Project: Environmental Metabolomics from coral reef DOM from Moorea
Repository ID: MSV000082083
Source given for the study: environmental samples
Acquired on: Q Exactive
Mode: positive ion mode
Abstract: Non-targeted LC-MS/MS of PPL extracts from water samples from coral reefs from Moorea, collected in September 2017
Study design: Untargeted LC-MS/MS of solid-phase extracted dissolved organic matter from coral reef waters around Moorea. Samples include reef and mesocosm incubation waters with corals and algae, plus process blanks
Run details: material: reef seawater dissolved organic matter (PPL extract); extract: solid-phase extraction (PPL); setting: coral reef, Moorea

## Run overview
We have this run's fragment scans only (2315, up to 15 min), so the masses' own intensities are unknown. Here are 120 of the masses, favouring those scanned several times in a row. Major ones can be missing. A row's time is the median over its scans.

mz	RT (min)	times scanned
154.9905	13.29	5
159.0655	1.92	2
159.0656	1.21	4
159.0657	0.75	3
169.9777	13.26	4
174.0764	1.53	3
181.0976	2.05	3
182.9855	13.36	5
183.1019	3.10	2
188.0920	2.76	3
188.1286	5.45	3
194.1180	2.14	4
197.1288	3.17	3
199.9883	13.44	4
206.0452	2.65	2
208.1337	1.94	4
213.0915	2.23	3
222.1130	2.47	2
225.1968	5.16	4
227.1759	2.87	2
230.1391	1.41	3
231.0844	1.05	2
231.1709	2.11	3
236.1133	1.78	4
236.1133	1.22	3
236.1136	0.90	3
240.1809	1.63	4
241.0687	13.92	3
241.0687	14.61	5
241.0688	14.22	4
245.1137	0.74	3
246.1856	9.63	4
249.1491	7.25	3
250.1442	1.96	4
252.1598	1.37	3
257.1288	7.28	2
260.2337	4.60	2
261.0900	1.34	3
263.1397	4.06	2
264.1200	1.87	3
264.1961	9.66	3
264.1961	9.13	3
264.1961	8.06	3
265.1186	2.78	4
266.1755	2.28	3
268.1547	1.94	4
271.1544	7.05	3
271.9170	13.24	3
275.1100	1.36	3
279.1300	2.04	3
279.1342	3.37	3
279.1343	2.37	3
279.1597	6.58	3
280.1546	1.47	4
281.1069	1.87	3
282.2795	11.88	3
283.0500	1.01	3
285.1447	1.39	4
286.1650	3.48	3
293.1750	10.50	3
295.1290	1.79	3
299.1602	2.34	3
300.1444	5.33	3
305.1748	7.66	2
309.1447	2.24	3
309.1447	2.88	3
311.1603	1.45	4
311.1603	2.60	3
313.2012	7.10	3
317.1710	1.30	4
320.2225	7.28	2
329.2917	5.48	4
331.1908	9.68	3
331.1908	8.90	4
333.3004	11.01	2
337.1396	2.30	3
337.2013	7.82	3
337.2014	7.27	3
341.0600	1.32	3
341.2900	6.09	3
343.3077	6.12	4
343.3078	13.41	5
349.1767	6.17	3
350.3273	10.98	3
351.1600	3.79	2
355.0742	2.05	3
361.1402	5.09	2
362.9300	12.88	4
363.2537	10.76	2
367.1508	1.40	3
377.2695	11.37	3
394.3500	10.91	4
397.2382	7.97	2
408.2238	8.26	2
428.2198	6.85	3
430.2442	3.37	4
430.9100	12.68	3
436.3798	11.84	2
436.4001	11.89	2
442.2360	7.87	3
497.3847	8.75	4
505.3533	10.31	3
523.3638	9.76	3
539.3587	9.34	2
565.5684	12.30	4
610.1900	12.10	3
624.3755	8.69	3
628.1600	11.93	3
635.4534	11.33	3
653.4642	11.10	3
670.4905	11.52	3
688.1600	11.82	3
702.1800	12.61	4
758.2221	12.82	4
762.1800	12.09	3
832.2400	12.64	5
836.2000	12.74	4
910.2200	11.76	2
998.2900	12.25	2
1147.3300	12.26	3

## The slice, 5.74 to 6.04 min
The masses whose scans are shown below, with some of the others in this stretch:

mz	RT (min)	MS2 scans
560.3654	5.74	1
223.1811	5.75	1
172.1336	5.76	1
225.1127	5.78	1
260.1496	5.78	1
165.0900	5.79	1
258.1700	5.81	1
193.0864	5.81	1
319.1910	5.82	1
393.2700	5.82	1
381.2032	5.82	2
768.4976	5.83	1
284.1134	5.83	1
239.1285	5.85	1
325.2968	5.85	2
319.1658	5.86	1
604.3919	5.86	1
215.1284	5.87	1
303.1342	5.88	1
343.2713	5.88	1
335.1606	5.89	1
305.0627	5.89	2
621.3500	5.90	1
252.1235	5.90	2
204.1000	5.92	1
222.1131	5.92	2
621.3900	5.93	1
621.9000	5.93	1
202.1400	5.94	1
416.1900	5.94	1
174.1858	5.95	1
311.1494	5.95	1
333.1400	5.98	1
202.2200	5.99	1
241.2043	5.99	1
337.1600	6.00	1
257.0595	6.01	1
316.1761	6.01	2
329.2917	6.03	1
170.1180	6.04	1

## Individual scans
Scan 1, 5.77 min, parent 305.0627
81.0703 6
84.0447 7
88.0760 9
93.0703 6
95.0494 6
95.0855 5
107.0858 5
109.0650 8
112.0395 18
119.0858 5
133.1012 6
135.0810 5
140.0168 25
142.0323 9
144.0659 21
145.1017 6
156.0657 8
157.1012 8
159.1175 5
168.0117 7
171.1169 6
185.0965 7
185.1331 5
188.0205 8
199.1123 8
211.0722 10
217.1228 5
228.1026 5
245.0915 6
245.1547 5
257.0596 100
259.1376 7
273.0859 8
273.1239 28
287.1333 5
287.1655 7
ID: Tentative composition C11H17N2O4S2+. This scan alone may not settle the call. (p = 0.89).
Annotated peaks: 257.0596 = C10H13N2O4S+ (loss of CH4S); 211.0722 = C9H11N2O4+ (loss of C2H6S2); 188.0205 = C7H10NOS2+; 168.0117 = C7H6NO2S+; 156.0657 = C7H10NO3+; 145.1017 = C11H13+; 144.0659 = C6H10NO3+; 142.0323 = C6H8NOS+; 140.0168 = C6H6NOS+; 135.0810 = C9H11O+; 133.1012 = C10H13+; 119.0858 = C9H11+; 112.0395 = C5H6NO2+; 109.0650 = C7H9O+; 107.0858 = C8H11+; 95.0855 = C7H11+; 95.0494 = C6H7O+; 93.0703 = C7H9+; 88.0760 = C4H10NO+; 84.0447 = C4H6NO+; 81.0703 = C6H9+

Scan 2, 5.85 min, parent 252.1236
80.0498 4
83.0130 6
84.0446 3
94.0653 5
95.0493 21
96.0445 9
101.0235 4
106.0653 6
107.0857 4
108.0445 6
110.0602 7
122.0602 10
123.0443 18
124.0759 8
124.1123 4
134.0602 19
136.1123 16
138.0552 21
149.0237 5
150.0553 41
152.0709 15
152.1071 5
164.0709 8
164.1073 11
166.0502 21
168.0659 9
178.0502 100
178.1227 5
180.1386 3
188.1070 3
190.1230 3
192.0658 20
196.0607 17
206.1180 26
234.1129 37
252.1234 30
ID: Composition C13H18NO4+; not identified further. (p = 1.00).
Annotated peaks: 252.1234 = C13H18NO4+ precursor; 234.1129 = C13H16NO3+ (loss of H2O); 206.1180 = C12H16NO2+ (loss of CH2O2); 196.0607 = C9H10NO4+ (loss of C4H8); 192.0658 = C10H10NO3+ (loss of C3H8O); 178.1227 = C11H16NO+ (loss of C2H2O3); 178.0502 = C9H8NO3+ (loss of C4H10O); 168.0659 = C8H10NO3+ (loss of C5H8O); 166.0502 = C8H8NO3+ (loss of C5H10O); 164.1073 = C10H14NO+ (loss of C3H4O3); 164.0709 = C9H10NO2+ (loss of C4H8O2); 152.1071 = C9H14NO+; 152.0709 = C8H10NO2+; 150.0553 = C8H8NO2+; 149.0237 = C8H5O3+; 138.0552 = C7H8NO2+; 136.1123 = C9H14N+; 134.0602 = C8H8NO+; 124.0759 = C7H10NO+; 123.0443 = C7H7O2+; 122.0602 = C7H8NO+; 110.0602 = C6H8NO+; 108.0445 = C6H6NO+; 106.0653 = C7H8N+; 101.0235 = C4H5O3+; 96.0445 = C5H6NO+; 95.0493 = C6H7O+; 94.0653 = C6H8N+; 83.0130 = C4H3O2+; 80.0498 = C5H6N+

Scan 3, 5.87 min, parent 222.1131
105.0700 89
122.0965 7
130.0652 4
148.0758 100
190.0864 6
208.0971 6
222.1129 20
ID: Likely formula C12H15NO3 ([M+H]+, ion C12H16NO3+). (p = 1.00). Likely class: Fatty Acyls.
Annotated peaks: 222.1129 = C12H16NO3+ precursor; 208.0971 = C11H14NO3+ (loss of CH2); 190.0864 = C11H12NO2+ (loss of CH4O); 148.0758 = C9H10NO+ (loss of C3H6O2); 130.0652 = C9H8N+ (loss of C3H8O3); 122.0965 = C8H12N+; 105.0700 = C8H9+
Structure candidates for C12H15NO3 [M+H]+, most likely first: methyl 3-oxo-3-(2-phenylethylamino)propanoate, COC(=O)CC(=O)NCCc1ccccc1 (18%); O=C(O)CCC(=O)NCCc1ccccc1 (4%); none of these (78%)

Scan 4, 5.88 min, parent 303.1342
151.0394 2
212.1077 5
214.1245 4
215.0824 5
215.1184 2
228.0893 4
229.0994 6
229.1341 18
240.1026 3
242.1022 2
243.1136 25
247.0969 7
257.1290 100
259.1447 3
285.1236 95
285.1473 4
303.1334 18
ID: Composition C16H19N2O4+; not identified further. (p = 1.00).
Annotated peaks: 303.1334 = C16H19N2O4+ precursor; 285.1236 = C16H17N2O3+ (loss of H2O); 257.1290 = C15H17N2O2+ (loss of CH2O2); 247.0969 = C14H15O4+ (loss of C2H4N2); 243.1136 = C14H15N2O2+ (loss of C2H4O2); 229.1341 = C14H17N2O+ (loss of C2H2O3); 215.0824 = C12H11N2O2+ (loss of C4H8O2); 212.1077 = C14H14NO+ (loss of C2H5NO3)

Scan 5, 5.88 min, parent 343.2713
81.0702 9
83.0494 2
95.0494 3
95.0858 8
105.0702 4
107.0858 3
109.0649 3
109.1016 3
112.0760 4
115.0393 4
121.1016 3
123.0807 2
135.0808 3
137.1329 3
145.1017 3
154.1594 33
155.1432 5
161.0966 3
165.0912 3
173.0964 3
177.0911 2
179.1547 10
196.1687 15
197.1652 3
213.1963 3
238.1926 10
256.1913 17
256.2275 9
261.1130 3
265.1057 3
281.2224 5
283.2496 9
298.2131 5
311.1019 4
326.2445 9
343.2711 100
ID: Tentative composition C17H35N4O3+. (p = 0.54).
Annotated peaks: 343.2711 = C17H35N4O3+ precursor; 326.2445 = C17H32N3O3+ (loss of NH3); 298.2131 = C15H28N3O3+ (loss of C2H7N); 283.2496 = C15H31N4O+ (loss of C2H4O2); 281.2224 = C16H29N2O2+ (loss of CH6N2O); 256.2275 = C15H30NO2+ (loss of C2H5N3O); 256.1913 = C14H26NO3+ (loss of C3H9N3); 238.1926 = C13H24N3O+; 213.1963 = C12H25N2O+; 197.1652 = C11H21N2O+; 179.1547 = C11H19N2+; 177.0911 = C11H13O2+; 173.0964 = C12H13O+; 165.0912 = C10H13O2+; 161.0966 = C11H13O+; 155.1432 = C10H19O+; 154.1594 = C10H20N+; 145.1017 = C11H13+; 137.1329 = C10H17+; 135.0808 = C9H11O+; 123.0807 = C8H11O+; 121.1016 = C9H13+; 115.0393 = C5H7O3+; 112.0760 = C6H10NO+; 109.1016 = C8H13+; 109.0649 = C7H9O+; 107.0858 = C8H11+; 105.0702 = C8H9+; 95.0858 = C7H11+; 95.0494 = C6H7O+; 83.0494 = C5H7O+; 81.0702 = C6H9+

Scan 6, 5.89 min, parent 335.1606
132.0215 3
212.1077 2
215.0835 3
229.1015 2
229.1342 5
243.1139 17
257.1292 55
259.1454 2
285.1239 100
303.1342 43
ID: Likely formula C17H22N2O5 ([M+H]+, ion C17H23N2O5+). (p = 0.93).
Annotated peaks: 303.1342 = C16H19N2O4+ (loss of CH4O); 285.1239 = C16H17N2O3+; 257.1292 = C15H17N2O2+ (loss of C2H6O3); 243.1139 = C14H15N2O2+ (loss of C3H8O3); 229.1342 = C14H17N2O+

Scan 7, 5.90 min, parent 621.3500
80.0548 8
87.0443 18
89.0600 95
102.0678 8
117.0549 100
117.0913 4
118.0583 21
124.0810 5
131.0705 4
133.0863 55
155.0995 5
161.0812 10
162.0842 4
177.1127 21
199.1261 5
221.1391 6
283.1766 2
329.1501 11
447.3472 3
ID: Small ions: 161.0812 C7H13O4+, 133.0863 C6H13O3+, 117.0549 C5H9O3+, 89.0600 C4H9O2+, 87.0443 C4H7O2+.

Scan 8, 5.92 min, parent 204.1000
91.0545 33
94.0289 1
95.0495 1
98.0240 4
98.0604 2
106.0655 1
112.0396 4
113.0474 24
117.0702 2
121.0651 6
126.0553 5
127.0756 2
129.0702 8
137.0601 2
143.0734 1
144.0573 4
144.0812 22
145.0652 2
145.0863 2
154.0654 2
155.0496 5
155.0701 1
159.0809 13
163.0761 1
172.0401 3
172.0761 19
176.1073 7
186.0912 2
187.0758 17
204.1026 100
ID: Small ions: 137.0601 C8H9O2+, 127.0756 C7H11O2+, 126.0553 C6H8NO2+, 121.0651 C8H9O+, 112.0396 C5H6NO2+, 98.0240 C4H4NO2+, 91.0545 C7H7+.

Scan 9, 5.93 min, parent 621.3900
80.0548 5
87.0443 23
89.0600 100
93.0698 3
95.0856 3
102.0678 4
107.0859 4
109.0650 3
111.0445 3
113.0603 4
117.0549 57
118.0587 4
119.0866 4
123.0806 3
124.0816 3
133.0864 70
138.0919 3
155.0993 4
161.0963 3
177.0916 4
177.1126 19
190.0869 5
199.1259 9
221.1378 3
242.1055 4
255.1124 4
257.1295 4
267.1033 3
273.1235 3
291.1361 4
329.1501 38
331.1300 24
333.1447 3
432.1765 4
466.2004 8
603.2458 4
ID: Likely formula C27H54O14 ([M+NH4]+, ion C27H58NO14+). What was isolated is the M+1 isotope of that ion. (p = 0.76)

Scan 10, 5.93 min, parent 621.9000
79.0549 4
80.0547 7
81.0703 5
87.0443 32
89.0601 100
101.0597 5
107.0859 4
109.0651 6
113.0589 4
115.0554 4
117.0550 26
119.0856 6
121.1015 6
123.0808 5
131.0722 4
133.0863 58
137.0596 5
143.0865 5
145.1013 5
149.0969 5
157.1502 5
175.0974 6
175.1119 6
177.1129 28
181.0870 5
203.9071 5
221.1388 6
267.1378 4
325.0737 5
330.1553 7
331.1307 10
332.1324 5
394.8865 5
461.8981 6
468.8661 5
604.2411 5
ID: Small ions: 133.0863 C6H13O3+, 123.0808 C8H11O+, 121.1015 C9H13+, 119.0856 C9H11+, 117.0550 C5H9O3+, 109.0651 C7H9O+, 101.0597 C5H9O2+, 89.0601 C4H9O2+, 87.0443 C4H7O2+, 81.0703 C6H9+.

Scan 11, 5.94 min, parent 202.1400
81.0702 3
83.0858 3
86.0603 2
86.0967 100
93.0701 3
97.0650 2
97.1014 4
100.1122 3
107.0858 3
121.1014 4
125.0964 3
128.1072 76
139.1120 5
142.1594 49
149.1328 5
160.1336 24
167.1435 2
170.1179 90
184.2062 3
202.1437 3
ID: Not annotated.

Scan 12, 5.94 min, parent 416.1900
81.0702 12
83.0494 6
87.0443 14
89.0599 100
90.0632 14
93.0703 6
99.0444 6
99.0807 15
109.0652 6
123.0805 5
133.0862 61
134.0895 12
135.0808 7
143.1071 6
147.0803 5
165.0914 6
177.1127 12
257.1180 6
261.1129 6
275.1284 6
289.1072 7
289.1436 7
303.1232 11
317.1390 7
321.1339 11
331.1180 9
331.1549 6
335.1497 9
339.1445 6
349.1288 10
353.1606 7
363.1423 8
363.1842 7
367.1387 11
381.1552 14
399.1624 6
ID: Small ions: 165.0914 C10H13O2+, 147.0803 C10H11O+, 143.1071 C8H15O2+, 135.0808 C9H11O+, 133.0862 C6H13O3+, 123.0805 C8H11O+, 109.0652 C7H9O+, 99.0807 C6H11O+, 99.0444 C5H7O2+, 93.0703 C7H9+, 89.0599 C4H9O2+, 87.0443 C4H7O2+, 83.0494 C5H7O+, 81.0702 C6H9+. Formula candidates: C17H31NNaO9+, score 0.11.

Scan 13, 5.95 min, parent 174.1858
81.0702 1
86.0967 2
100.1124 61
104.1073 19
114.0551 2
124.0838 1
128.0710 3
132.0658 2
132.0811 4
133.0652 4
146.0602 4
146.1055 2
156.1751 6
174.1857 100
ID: Likely formula C10H23NO ([M+H]+, ion C10H24NO+). This scan alone may not settle the call. (p = 0.81).
Annotated peaks: 174.1857 = C10H24NO+ precursor; 156.1751 = C10H22N+ (loss of H2O); 104.1073 = C5H14NO+ (loss of C5H10); 100.1124 = C6H14N+ (loss of C4H10O)
Structure candidates for C10H23NO [M+H]+, most likely first: 2-(dibutylamino)ethanol, CCCCN(CCO)CCCC (31%); none of these (69%)

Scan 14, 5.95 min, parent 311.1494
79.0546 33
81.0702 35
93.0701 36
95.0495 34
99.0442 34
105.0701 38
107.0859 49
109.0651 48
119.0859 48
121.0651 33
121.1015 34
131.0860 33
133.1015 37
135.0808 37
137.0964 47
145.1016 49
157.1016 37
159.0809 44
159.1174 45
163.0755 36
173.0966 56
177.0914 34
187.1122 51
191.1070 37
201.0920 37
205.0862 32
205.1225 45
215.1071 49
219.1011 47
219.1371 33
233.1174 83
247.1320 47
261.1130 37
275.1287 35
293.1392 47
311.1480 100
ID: Likely formula C16H22O6 ([M+H]+, ion C16H23O6+). (p = 0.93).
Annotated peaks: 311.1480 = C16H23O6+ precursor; 293.1392 = C16H21O5+ (loss of H2O); 275.1287 = C16H19O4+ (loss of 2 H2O); 261.1130 = C15H17O4+; 233.1174 = C14H17O3+ (loss of C2H6O3); 219.1011 = C13H15O3+ (loss of C3H8O3); 215.1071 = C14H15O2+; 205.1225 = C13H17O2+; 205.0862 = C12H13O3+; 201.0920 = C13H13O2+; 191.1070 = C12H15O2+; 187.1122 = C13H15O+; 177.0914 = C11H13O2+; 173.0966 = C12H13O+; 163.0755 = C10H11O2+; 159.1174 = C12H15+; 159.0809 = C11H11O+; 157.1016 = C12H13+; 145.1016 = C11H13+; 137.0964 = C9H13O+; 135.0808 = C9H11O+; 133.1015 = C10H13+; 131.0860 = C10H11+; 121.1015 = C9H13+; 121.0651 = C8H9O+; 119.0859 = C9H11+; 109.0651 = C7H9O+; 107.0859 = C8H11+; 105.0701 = C8H9+; 99.0442 = C5H7O2+; 95.0495 = C6H7O+; 93.0701 = C7H9+; 81.0702 = C6H9+; 79.0546 = C6H7+

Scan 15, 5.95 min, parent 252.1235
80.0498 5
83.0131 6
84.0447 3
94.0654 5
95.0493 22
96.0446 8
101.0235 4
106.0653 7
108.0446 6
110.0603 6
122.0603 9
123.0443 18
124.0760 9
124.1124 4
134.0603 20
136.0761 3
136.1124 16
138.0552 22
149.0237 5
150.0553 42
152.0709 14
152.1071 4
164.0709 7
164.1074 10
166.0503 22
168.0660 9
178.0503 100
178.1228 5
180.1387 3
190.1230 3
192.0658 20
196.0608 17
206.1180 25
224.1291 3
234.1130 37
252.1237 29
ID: Composition C13H18NO4+; not identified further. (p = 1.00).
Annotated peaks: 252.1237 = C13H18NO4+ precursor; 234.1130 = C13H16NO3+ (loss of H2O); 206.1180 = C12H16NO2+ (loss of CH2O2); 196.0608 = C9H10NO4+ (loss of C4H8); 192.0658 = C10H10NO3+ (loss of C3H8O); 178.1228 = C11H16NO+ (loss of C2H2O3); 178.0503 = C9H8NO3+ (loss of C4H10O); 168.0660 = C8H10NO3+ (loss of C5H8O); 166.0503 = C8H8NO3+ (loss of C5H10O); 164.1074 = C10H14NO+ (loss of C3H4O3); 164.0709 = C9H10NO2+ (loss of C4H8O2); 152.0709 = C8H10NO2+; 150.0553 = C8H8NO2+; 149.0237 = C8H5O3+; 138.0552 = C7H8NO2+; 136.1124 = C9H14N+; 134.0603 = C8H8NO+; 124.0760 = C7H10NO+; 123.0443 = C7H7O2+; 122.0603 = C7H8NO+; 110.0603 = C6H8NO+; 108.0446 = C6H6NO+; 106.0653 = C7H8N+; 101.0235 = C4H5O3+; 96.0446 = C5H6NO+; 95.0493 = C6H7O+; 94.0654 = C6H8N+; 83.0131 = C4H3O2+; 80.0498 = C5H6N+

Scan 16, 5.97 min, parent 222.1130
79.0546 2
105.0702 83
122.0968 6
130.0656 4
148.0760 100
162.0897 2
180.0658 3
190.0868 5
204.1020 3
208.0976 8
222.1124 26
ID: Likely formula C12H15NO3 ([M+H]+, ion C12H16NO3+). (p = 1.00). Likely class: Fatty Acyls.
Annotated peaks: 222.1124 = C12H16NO3+ precursor; 208.0976 = C11H14NO3+ (loss of CH2); 190.0868 = C11H12NO2+ (loss of CH4O); 148.0760 = C9H10NO+ (loss of C3H6O2); 122.0968 = C8H12N+; 105.0702 = C8H9+
Structure candidates for C12H15NO3 [M+H]+, most likely first: methyl 3-oxo-3-(2-phenylethylamino)propanoate, COC(=O)CC(=O)NCCc1ccccc1 (18%); O=C(O)CCC(=O)NCCc1ccccc1 (4%); none of these (78%)

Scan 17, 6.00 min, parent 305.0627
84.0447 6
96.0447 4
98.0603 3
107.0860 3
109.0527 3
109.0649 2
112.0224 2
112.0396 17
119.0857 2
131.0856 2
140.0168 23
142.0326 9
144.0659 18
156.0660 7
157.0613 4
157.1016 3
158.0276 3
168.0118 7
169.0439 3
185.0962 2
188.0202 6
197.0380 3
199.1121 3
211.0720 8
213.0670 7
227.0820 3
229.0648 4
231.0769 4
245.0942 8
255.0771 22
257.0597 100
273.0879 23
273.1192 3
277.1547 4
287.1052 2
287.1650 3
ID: Composition C11H17N2O4S2+; not identified further. (p = 0.91).
Annotated peaks: 257.0597 = C10H13N2O4S+ (loss of CH4S); 229.0648 = C9H13N2O3S+ (loss of C2H4OS); 211.0720 = C9H11N2O4+ (loss of C2H6S2); 188.0202 = C7H10NOS2+; 168.0118 = C7H6NO2S+; 156.0660 = C7H10NO3+; 144.0659 = C6H10NO3+; 142.0326 = C6H8NOS+; 140.0168 = C6H6NOS+; 112.0396 = C5H6NO2+; 96.0447 = C5H6NO+; 84.0447 = C4H6NO+

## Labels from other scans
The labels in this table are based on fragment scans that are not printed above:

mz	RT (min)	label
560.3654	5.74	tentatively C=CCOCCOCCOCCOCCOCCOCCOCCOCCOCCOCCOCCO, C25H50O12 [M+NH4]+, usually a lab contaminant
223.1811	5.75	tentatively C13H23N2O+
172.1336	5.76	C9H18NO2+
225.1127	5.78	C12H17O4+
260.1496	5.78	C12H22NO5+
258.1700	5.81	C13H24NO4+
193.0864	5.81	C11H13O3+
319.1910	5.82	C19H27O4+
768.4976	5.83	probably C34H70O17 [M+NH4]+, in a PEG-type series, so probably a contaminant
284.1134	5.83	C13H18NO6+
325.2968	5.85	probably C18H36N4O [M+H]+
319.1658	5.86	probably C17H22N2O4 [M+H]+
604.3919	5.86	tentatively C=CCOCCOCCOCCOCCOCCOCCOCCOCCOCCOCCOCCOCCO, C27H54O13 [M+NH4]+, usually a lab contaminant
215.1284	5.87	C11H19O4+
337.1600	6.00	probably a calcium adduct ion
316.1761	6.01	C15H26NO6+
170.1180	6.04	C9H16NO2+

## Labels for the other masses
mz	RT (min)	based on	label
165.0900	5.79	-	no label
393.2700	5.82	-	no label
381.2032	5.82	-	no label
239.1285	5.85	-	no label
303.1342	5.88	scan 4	C16H19N2O4+
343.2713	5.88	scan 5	tentatively C17H35N4O3+
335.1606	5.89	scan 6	probably C17H22N2O5 [M+H]+
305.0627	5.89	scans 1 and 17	tentatively C11H17N2O4S2+
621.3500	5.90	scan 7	no label
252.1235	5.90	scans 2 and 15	C13H18NO4+
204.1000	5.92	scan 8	no label
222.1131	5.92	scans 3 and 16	probably C12H15NO3 [M+H]+
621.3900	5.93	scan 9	perhaps an isotope peak of C27H58NO14+
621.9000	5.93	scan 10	no label
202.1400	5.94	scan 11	no label
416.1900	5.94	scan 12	no label
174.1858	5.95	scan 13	probably C10H23NO [M+H]+
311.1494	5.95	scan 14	probably C16H22O6 [M+H]+
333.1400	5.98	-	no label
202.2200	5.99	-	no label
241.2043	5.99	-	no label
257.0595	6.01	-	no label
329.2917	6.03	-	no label